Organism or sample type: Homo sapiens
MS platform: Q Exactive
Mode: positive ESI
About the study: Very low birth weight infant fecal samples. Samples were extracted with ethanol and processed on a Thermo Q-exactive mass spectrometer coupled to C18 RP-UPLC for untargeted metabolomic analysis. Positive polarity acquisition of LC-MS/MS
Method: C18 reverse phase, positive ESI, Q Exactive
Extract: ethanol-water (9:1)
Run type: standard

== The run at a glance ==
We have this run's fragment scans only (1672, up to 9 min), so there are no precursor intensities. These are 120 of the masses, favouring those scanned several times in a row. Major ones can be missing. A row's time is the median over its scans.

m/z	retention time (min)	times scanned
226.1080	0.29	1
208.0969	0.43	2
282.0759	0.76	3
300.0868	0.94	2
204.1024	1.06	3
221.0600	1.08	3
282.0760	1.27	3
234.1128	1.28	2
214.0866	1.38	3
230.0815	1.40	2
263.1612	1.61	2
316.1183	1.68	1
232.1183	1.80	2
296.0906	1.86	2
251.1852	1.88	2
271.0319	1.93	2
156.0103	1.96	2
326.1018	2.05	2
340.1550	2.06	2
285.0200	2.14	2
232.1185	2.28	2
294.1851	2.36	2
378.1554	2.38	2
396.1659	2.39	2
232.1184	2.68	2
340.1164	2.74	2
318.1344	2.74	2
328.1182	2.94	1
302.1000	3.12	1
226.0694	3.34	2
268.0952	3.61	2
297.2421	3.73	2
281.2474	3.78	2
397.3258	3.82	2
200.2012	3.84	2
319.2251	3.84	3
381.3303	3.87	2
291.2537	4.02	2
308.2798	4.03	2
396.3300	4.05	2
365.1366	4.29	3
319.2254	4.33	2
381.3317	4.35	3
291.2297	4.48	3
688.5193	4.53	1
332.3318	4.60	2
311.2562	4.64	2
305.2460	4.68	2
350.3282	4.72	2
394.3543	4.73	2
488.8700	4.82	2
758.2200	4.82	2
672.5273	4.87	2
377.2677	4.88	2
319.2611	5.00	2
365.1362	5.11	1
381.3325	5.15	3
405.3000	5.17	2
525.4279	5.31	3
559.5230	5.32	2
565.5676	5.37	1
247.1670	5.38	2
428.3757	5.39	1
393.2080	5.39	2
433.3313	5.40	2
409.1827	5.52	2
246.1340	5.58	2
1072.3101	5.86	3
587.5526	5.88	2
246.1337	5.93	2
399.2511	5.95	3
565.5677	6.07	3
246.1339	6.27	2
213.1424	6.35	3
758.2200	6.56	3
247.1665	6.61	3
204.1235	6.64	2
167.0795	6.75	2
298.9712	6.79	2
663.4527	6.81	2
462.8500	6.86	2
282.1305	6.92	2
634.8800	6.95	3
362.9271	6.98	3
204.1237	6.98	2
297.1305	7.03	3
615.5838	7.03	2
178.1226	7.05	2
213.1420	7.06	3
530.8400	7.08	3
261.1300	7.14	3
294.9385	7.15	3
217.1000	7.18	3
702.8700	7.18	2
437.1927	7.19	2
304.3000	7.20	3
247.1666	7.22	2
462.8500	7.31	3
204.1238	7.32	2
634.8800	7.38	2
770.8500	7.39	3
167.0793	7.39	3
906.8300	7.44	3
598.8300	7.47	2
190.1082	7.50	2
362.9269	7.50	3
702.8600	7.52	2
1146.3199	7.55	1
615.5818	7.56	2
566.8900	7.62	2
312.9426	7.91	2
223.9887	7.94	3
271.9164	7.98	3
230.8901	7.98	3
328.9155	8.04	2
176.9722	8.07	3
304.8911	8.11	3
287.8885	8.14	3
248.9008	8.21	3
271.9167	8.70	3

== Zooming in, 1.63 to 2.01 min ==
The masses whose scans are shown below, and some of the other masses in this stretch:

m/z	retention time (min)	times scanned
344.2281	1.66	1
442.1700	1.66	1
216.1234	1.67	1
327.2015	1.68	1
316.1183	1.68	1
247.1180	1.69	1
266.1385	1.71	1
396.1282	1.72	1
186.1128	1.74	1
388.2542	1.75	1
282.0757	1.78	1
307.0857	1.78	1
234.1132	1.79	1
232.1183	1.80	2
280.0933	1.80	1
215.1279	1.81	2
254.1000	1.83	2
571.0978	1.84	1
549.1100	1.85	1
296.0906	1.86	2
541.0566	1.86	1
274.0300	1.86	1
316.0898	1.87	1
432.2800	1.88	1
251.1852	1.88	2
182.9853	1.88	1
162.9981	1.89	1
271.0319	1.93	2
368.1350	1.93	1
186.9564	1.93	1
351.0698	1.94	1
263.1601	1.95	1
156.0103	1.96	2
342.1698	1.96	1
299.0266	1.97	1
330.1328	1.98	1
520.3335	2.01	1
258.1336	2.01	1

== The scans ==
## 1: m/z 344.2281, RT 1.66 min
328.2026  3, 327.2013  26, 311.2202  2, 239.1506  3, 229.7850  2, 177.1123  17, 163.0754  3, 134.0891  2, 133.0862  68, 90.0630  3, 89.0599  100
heptaethylene glycol, OCCOCCOCCOCCOCCOCCOCCO; C14H30O8, [M+NH4]+. No standard was run. Class: Organooxygen compounds.
Peaks:
  327.2013 = C14H31O8+ loss of NH3
  177.1123 = C8H17O4+ (piece *CCOCCOCCOCCO)
  133.0862 = C6H13O3+ (piece *CCOCCOCCO)
  89.0599 = C4H9O2+ (piece *CCOCCO)
Possible structures for C14H30O8 [M+NH4]+ (probability):
  heptaethylene glycol, OCCOCCOCCOCCOCCOCCOCCO (0.96)
  none of these (0.04)

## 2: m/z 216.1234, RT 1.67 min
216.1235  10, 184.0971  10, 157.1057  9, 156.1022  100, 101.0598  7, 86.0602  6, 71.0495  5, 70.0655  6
Likely formula C10H17NO4 ([M+H]+, ion C10H18NO4+).
Peaks:
  216.1235 = precursor
  184.0971 = C9H14NO3+ loss of CH4O
  156.1022 = C8H14NO2+ loss of C2H4O2
  101.0598 = C5H9O2+
  86.0602 = C4H8NO+
  71.0495 = C4H7O+
  70.0655 = C4H8N+

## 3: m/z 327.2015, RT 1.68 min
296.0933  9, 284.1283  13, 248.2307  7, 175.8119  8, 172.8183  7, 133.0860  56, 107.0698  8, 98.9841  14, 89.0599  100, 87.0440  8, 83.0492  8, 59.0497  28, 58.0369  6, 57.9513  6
Appears at about the same time as scan 1, and together they fit one molecule, C14H30O8, as [M+NH4]+ there and [M+H]+ here. Likely heptaethylene glycol, OCCOCCOCCOCCOCCOCCOCCO (C14H30O8, [M+H]+).
Peaks:
  133.0860 = C6H13O3+ (piece *CCOCCOCCO)
  107.0698 = C4H11O3+ (piece *OCCOCCO)
  89.0599 = C4H9O2+ (piece *CCOCCO)
  87.0440 = C4H7O2+
  83.0492 = C5H7O+
  59.0497 = C3H7O+
Possible structures for C14H30O8 [M+H]+ (probability):
  heptaethylene glycol, OCCOCCOCCOCCOCCOCCOCCO (0.87)
  none of these (0.13)

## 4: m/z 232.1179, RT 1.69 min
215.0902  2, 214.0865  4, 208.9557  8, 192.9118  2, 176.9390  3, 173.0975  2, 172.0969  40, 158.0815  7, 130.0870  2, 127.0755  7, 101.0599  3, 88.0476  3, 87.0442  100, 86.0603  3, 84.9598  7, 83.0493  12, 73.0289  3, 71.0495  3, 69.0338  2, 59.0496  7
Likely formula C10H17NO5 ([M+H]+, ion C10H18NO5+). Class: Carboxylic acids and derivatives.
Peaks:
  172.0969 = C8H14NO3+ loss of C2H4O2
  158.0815 = C7H12NO3+ loss of C3H6O2
  127.0755 = C7H11O2+
  87.0442 = C4H7O2+
  83.0493 = C5H7O+
  59.0496 = C3H7O+
Possible structures for C10H17NO5 [M+H]+ (probability):
  2-[acetyl(2-acetyloxyethyl)amino]ethyl acetate, CC(=O)OCCN(CCOC(C)=O)C(C)=O (0.31)
  none of these (0.69)

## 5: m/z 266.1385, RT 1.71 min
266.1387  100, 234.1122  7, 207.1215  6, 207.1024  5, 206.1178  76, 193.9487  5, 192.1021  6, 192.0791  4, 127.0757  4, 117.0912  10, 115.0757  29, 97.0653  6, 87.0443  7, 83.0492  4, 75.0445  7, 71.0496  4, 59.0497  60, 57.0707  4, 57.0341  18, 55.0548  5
Ion formula C14H20NO4+; adduct and structure open.
Peaks:
  266.1387 = precursor
  234.1122 = C13H16NO3+ loss of CH4O
  207.1024 = C12H15O3+ loss of C2H5NO
  206.1178 = C12H16NO2+ loss of C2H4O2
  192.1021 = C11H14NO2+ loss of C3H6O2
  127.0757 = C7H11O2+
  117.0912 = C6H13O2+
  115.0757 = C6H11O2+
  97.0653 = C6H9O+
  87.0443 = C4H7O2+
  83.0492 = C5H7O+
  75.0445 = C3H7O2+
  71.0496 = C4H7O+
  59.0497 = C3H7O+
  57.0707 = C4H9+
  57.0341 = C3H5O+
  55.0548 = C4H7+

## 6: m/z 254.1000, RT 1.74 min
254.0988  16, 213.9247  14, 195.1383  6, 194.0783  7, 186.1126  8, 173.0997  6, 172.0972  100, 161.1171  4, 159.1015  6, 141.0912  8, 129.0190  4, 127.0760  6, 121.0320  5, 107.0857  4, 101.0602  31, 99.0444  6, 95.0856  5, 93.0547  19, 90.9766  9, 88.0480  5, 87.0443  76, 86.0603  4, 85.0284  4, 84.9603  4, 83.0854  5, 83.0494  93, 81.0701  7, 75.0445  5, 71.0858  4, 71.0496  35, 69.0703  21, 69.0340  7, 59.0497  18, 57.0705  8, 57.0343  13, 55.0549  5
Likely formula C10H17NO5 ([M+Na]+, ion C10H17NNaO5+). Class: Carboxylic acids and derivatives. Another ion of the same compound would help confirm this.
Peaks:
  254.0988 = precursor
  194.0783 = C8H13NNaO3+ loss of C2H4O2
  186.1126 = C9H16NO3+ loss of CHNaO2
  172.0972 = C8H14NO3+ loss of C2H3NaO2
  161.1171 = C8H17O3+ loss of C2NNaO2
  159.1015 = C8H15O3+ loss of C2H2NNaO2
  141.0912 = C8H13O2+
  127.0760 = C7H11O2+
  107.0857 = C8H11+
  101.0602 = C5H9O2+
  99.0444 = C5H7O2+
  95.0856 = C7H11+
  93.0547 = C3H9O3+
  87.0443 = C4H7O2+
  85.0284 = C4H5O2+
  83.0854 = C6H11+
  83.0494 = C5H7O+
  81.0701 = C6H9+
  75.0445 = C3H7O2+
  71.0858 = C5H11+
  71.0496 = C4H7O+
  69.0703 = C5H9+
  69.0340 = C4H5O+
  59.0497 = C3H7O+
  57.0705 = C4H9+
  57.0343 = C3H5O+
  55.0549 = C4H7+

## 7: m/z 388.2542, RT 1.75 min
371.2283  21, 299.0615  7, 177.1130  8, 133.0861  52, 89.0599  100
Octaethylene glycol, OCCOCCOCCOCCOCCOCCOCCOCCO; C16H34O9, [M+NH4]+. No standard was run. Class: Organooxygen compounds.
Peaks:
  371.2283 = C16H35O9+ loss of NH3
  177.1130 = C8H17O4+ (piece *CCOCCOCCOCCO)
  133.0861 = C6H13O3+ (piece *CCOCCOCCO)
  89.0599 = C4H9O2+ (piece *CCOCCO)
Possible structures for C16H34O9 [M+NH4]+ (probability):
  Octaethylene glycol, OCCOCCOCCOCCOCCOCCOCCOCCO (0.90)
  none of these (0.10)

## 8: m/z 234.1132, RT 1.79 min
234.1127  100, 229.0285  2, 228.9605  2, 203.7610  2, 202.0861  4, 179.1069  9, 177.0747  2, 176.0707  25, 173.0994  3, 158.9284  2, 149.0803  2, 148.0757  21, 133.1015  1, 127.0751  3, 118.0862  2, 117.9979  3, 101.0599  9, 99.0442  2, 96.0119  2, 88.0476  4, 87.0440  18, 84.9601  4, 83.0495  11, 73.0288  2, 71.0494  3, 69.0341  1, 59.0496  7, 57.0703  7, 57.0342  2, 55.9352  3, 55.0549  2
Ion formula probably C13H16NO3+.
Peaks:
  234.1127 = precursor
  202.0861 = C12H12NO2+ loss of CH4O
  179.1069 = C11H15O2+ loss of C2HNO
  176.0707 = C10H10NO2+ loss of C3H6O
  148.0757 = C9H10NO+ loss of C4H6O2
  133.1015 = C10H13+
  127.0751 = C7H11O2+
  118.0862 = C5H12NO2+
  101.0599 = C5H9O2+
  99.0442 = C5H7O2+
  87.0440 = C4H7O2+
  83.0495 = C5H7O+
  73.0288 = C3H5O2+
  71.0494 = C4H7O+
  69.0341 = C4H5O+
  59.0496 = C3H7O+
  57.0703 = C4H9+
  57.0342 = C3H5O+
  55.0549 = C4H7+

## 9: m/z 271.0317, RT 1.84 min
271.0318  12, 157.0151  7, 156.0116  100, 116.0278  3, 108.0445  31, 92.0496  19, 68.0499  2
[M+H]+ of sulfamethizole (C9H10N4O2S2); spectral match. c1cc(S(=O)(=O)Nc2nnc(C)s2)ccc1N. Belongs to Benzenoids > Benzene and substituted derivatives.
Peaks:
  271.0318 = precursor
  156.0116 = C6H6NO2S+ (piece *S(=O)(=O)c1ccc(N)cc1)
  116.0278 = C3H6N3S+
  108.0445 = C6H6NO+
  92.0496 = C6H6N+ (piece *c1ccc(N)cc1)

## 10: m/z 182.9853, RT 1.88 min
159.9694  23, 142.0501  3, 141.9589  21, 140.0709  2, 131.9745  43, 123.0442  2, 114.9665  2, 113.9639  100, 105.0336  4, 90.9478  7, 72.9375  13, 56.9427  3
Reads as inorganic or metal-containing ion.

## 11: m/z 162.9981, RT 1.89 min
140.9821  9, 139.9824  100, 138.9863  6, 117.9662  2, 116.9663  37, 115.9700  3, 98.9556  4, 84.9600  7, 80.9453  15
Reads as inorganic or metal-containing ion.

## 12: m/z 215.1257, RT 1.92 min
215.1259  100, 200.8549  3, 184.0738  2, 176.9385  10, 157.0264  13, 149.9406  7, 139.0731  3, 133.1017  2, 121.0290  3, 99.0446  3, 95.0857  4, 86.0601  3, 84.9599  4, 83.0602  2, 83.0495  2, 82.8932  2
By mass alone: 83.0602 C4H7N2+. No formula scored well. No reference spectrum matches.

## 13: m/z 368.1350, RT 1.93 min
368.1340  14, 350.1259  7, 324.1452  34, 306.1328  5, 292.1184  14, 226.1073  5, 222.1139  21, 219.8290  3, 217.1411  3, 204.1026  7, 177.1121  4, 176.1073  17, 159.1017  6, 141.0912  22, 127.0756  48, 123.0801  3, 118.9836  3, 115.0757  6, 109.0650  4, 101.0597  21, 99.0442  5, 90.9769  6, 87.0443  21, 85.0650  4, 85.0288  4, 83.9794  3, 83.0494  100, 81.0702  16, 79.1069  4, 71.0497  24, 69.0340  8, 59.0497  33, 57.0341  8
Likely formula C17H21NO8 ([M+H]+, ion C17H22NO8+). This scan alone may not settle the call.
Peaks:
  368.1340 = precursor
  350.1259 = C17H20NO7+ loss of H2O
  324.1452 = C16H22NO6+ loss of CO2
  306.1328 = C16H20NO5+ loss of CH2O3
  292.1184 = C15H18NO5+ loss of C2H4O3
  226.1073 = C11H16NO4+
  222.1139 = C12H16NO3+
  204.1026 = C12H14NO2+
  176.1073 = C11H14NO+
  159.1017 = C8H15O3+
  141.0912 = C8H13O2+
  127.0756 = C7H11O2+
  115.0757 = C6H11O2+
  101.0597 = C5H9O2+
  99.0442 = C5H7O2+
  87.0443 = C4H7O2+
  83.0494 = C5H7O+
  81.0702 = C6H9+
  71.0497 = C4H7O+
  69.0340 = C4H5O+
  59.0497 = C3H7O+
  57.0341 = C3H5O+

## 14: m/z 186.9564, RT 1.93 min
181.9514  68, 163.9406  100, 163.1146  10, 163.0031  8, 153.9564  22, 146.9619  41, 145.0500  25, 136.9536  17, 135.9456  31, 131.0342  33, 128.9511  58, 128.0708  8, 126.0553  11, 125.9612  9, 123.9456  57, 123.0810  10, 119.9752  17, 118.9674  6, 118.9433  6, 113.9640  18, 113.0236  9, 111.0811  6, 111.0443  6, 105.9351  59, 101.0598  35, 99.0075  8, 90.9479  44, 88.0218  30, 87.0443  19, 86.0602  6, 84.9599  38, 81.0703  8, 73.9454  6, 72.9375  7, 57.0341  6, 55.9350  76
Reads as inorganic or metal-containing ion.

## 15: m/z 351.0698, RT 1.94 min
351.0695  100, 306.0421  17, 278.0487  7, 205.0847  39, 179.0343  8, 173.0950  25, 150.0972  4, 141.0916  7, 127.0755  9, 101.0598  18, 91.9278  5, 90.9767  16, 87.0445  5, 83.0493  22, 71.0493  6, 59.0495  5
By mass alone: 141.0916 C8H13O2+, 87.0445 C4H7O2+, 59.0495 C3H7O+. Tentative formulas, best first: C14H16NaO9+ 0.19; C10H16N4O8P+ 0.16. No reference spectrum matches.

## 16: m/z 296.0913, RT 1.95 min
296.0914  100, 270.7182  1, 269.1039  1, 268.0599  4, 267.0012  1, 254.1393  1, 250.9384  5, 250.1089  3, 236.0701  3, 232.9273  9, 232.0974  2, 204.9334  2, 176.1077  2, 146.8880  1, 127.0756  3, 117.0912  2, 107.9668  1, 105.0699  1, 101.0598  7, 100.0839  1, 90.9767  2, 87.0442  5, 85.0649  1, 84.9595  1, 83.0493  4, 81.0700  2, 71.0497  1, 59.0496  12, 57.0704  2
Neutral losses: C2H4 to 268.0599, C2H4O2 to 236.0701. By mass alone: 105.0699 C8H9+, 87.0442 C4H7O2+, 81.0700 C6H9+, 71.0497 C4H7O+, 59.0496 C3H7O+, 57.0704 C4H9+. No formula scored well. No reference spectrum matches.

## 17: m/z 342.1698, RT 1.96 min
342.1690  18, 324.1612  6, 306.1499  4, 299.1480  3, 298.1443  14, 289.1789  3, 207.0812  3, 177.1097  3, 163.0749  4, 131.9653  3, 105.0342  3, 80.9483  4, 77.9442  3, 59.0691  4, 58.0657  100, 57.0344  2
Ion formula C20H24NO4+; adduct and structure open.
Peaks:
  342.1690 = precursor
  324.1612 = C20H22NO3+ loss of H2O
  298.1443 = C18H20NO3+ loss of C2H4O
  163.0749 = C10H11O2+
  58.0657 = C3H8N+

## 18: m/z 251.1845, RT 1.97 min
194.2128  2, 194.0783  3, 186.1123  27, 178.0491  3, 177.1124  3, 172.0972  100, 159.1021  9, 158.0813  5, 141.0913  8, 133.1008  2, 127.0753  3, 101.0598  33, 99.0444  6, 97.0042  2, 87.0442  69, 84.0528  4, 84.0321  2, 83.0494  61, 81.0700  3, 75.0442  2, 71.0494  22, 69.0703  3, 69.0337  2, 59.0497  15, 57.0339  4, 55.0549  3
Ion formula probably C12H27O5+. This scan alone may not settle the call.
Peaks:
  101.0598 = C5H9O2+
  99.0444 = C5H7O2+
  87.0442 = C4H7O2+
  83.0494 = C5H7O+
  71.0494 = C4H7O+
  59.0497 = C3H7O+
  57.0339 = C3H5O+
Possible structures for C12H26O5 [M+H]+ (probability):
  Tetrapropylene glycol, CC(O)COC(C)COC(C)COC(C)CO (0.26)
  CC(O)COCC(C)OC(C)COCC(C)O (0.03)
  3-[3-[3-(3-hydroxypropoxy)propoxy]propoxy]propan-1-ol, OCCCOCCCOCCCOCCCO (0.03)
  none of these (0.68)

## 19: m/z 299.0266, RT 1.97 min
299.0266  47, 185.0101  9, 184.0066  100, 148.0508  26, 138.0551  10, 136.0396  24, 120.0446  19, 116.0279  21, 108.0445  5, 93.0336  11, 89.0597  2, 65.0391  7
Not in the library, but it fragments like sulfamethizole (Cc1nnc(NS(=O)(=O)c2ccc(N)cc2)s1) offset by +27.9949 = +CO. That gives C10H10N4O3S2 ([M+H]+). The link is tentative.
Peaks:
  299.0266 = precursor
  184.0066 = C7H6NO3S+
  148.0508 = C7H6N3O+
  138.0551 = C7H8NO2+
  136.0396 = C7H6NO2+
  120.0446 = C7H6NO+
  116.0279 = C3H6N3S+
  108.0445 = C6H6NO+
  93.0336 = C6H5O+
  65.0391 = C5H5+

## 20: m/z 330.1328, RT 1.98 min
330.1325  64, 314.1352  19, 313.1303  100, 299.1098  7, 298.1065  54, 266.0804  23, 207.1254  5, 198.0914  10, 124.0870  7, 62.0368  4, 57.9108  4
Ion formula probably C18H20NO5+.
Peaks:
  330.1325 = precursor
  313.1303 = C18H19NO4+•
  298.1065 = C17H16NO4+ loss of CH4O
  266.0804 = C16H12NO3+
  198.0914 = C13H12NO+

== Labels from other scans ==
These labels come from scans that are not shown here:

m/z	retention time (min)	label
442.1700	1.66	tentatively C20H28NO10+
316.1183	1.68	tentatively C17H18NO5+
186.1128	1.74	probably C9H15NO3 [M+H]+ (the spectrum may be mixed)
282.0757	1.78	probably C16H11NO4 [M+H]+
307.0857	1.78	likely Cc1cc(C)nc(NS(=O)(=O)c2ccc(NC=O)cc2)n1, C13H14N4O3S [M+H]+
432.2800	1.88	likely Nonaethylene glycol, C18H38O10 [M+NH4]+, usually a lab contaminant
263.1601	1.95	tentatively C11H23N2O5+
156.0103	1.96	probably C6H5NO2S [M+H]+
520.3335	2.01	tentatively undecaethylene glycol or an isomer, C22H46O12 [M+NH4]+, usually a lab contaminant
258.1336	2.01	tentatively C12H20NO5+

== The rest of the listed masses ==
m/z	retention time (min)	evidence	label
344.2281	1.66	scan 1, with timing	probably [M+NH4]+ of the molecule that gives 327.2015 (likely heptaethylene glycol), usually a lab contaminant
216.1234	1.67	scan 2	probably C10H17NO4 [M+H]+
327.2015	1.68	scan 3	likely heptaethylene glycol, C14H30O8 [M+H]+, usually a lab contaminant
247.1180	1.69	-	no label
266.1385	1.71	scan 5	C14H20NO4+
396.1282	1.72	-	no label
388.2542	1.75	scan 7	Octaethylene glycol, C16H34O9 [M+NH4]+, usually a lab contaminant
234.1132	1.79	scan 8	tentatively C13H16NO3+
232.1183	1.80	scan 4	probably C10H17NO5 [M+H]+
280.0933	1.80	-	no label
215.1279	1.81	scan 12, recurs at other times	no label (perhaps background, or a peak's tail)
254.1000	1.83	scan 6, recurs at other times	probably C10H17NO5 [M+Na]+ (perhaps background, or a peak's tail)
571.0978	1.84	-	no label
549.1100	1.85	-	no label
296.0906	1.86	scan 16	no label
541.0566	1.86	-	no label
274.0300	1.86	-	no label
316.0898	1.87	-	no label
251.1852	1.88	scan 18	tentatively C12H27O5+
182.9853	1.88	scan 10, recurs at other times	probably an inorganic or metal-containing ion (perhaps background, or a peak's tail)
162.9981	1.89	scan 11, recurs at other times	probably an inorganic or metal-containing ion (perhaps background, or a peak's tail)
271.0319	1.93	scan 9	putatively sulfamethizole, C9H10N4O2S2 [M+H]+, often an added standard
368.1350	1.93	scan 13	probably C17H21NO8 [M+H]+
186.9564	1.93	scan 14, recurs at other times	probably an inorganic or metal-containing ion (perhaps background, or a peak's tail)
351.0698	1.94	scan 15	no label
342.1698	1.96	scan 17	C20H24NO4+
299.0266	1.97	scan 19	probably C10H10N4O3S2 [M+H]+
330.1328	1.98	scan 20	tentatively C18H20NO5+

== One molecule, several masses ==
- At 1.68 min, 2 masses probably come from one molecule, likely heptaethylene glycol (C14H30O8), usually a lab contaminant: 327.2015 [M+H]+ and 344.2281 [M+NH4]+.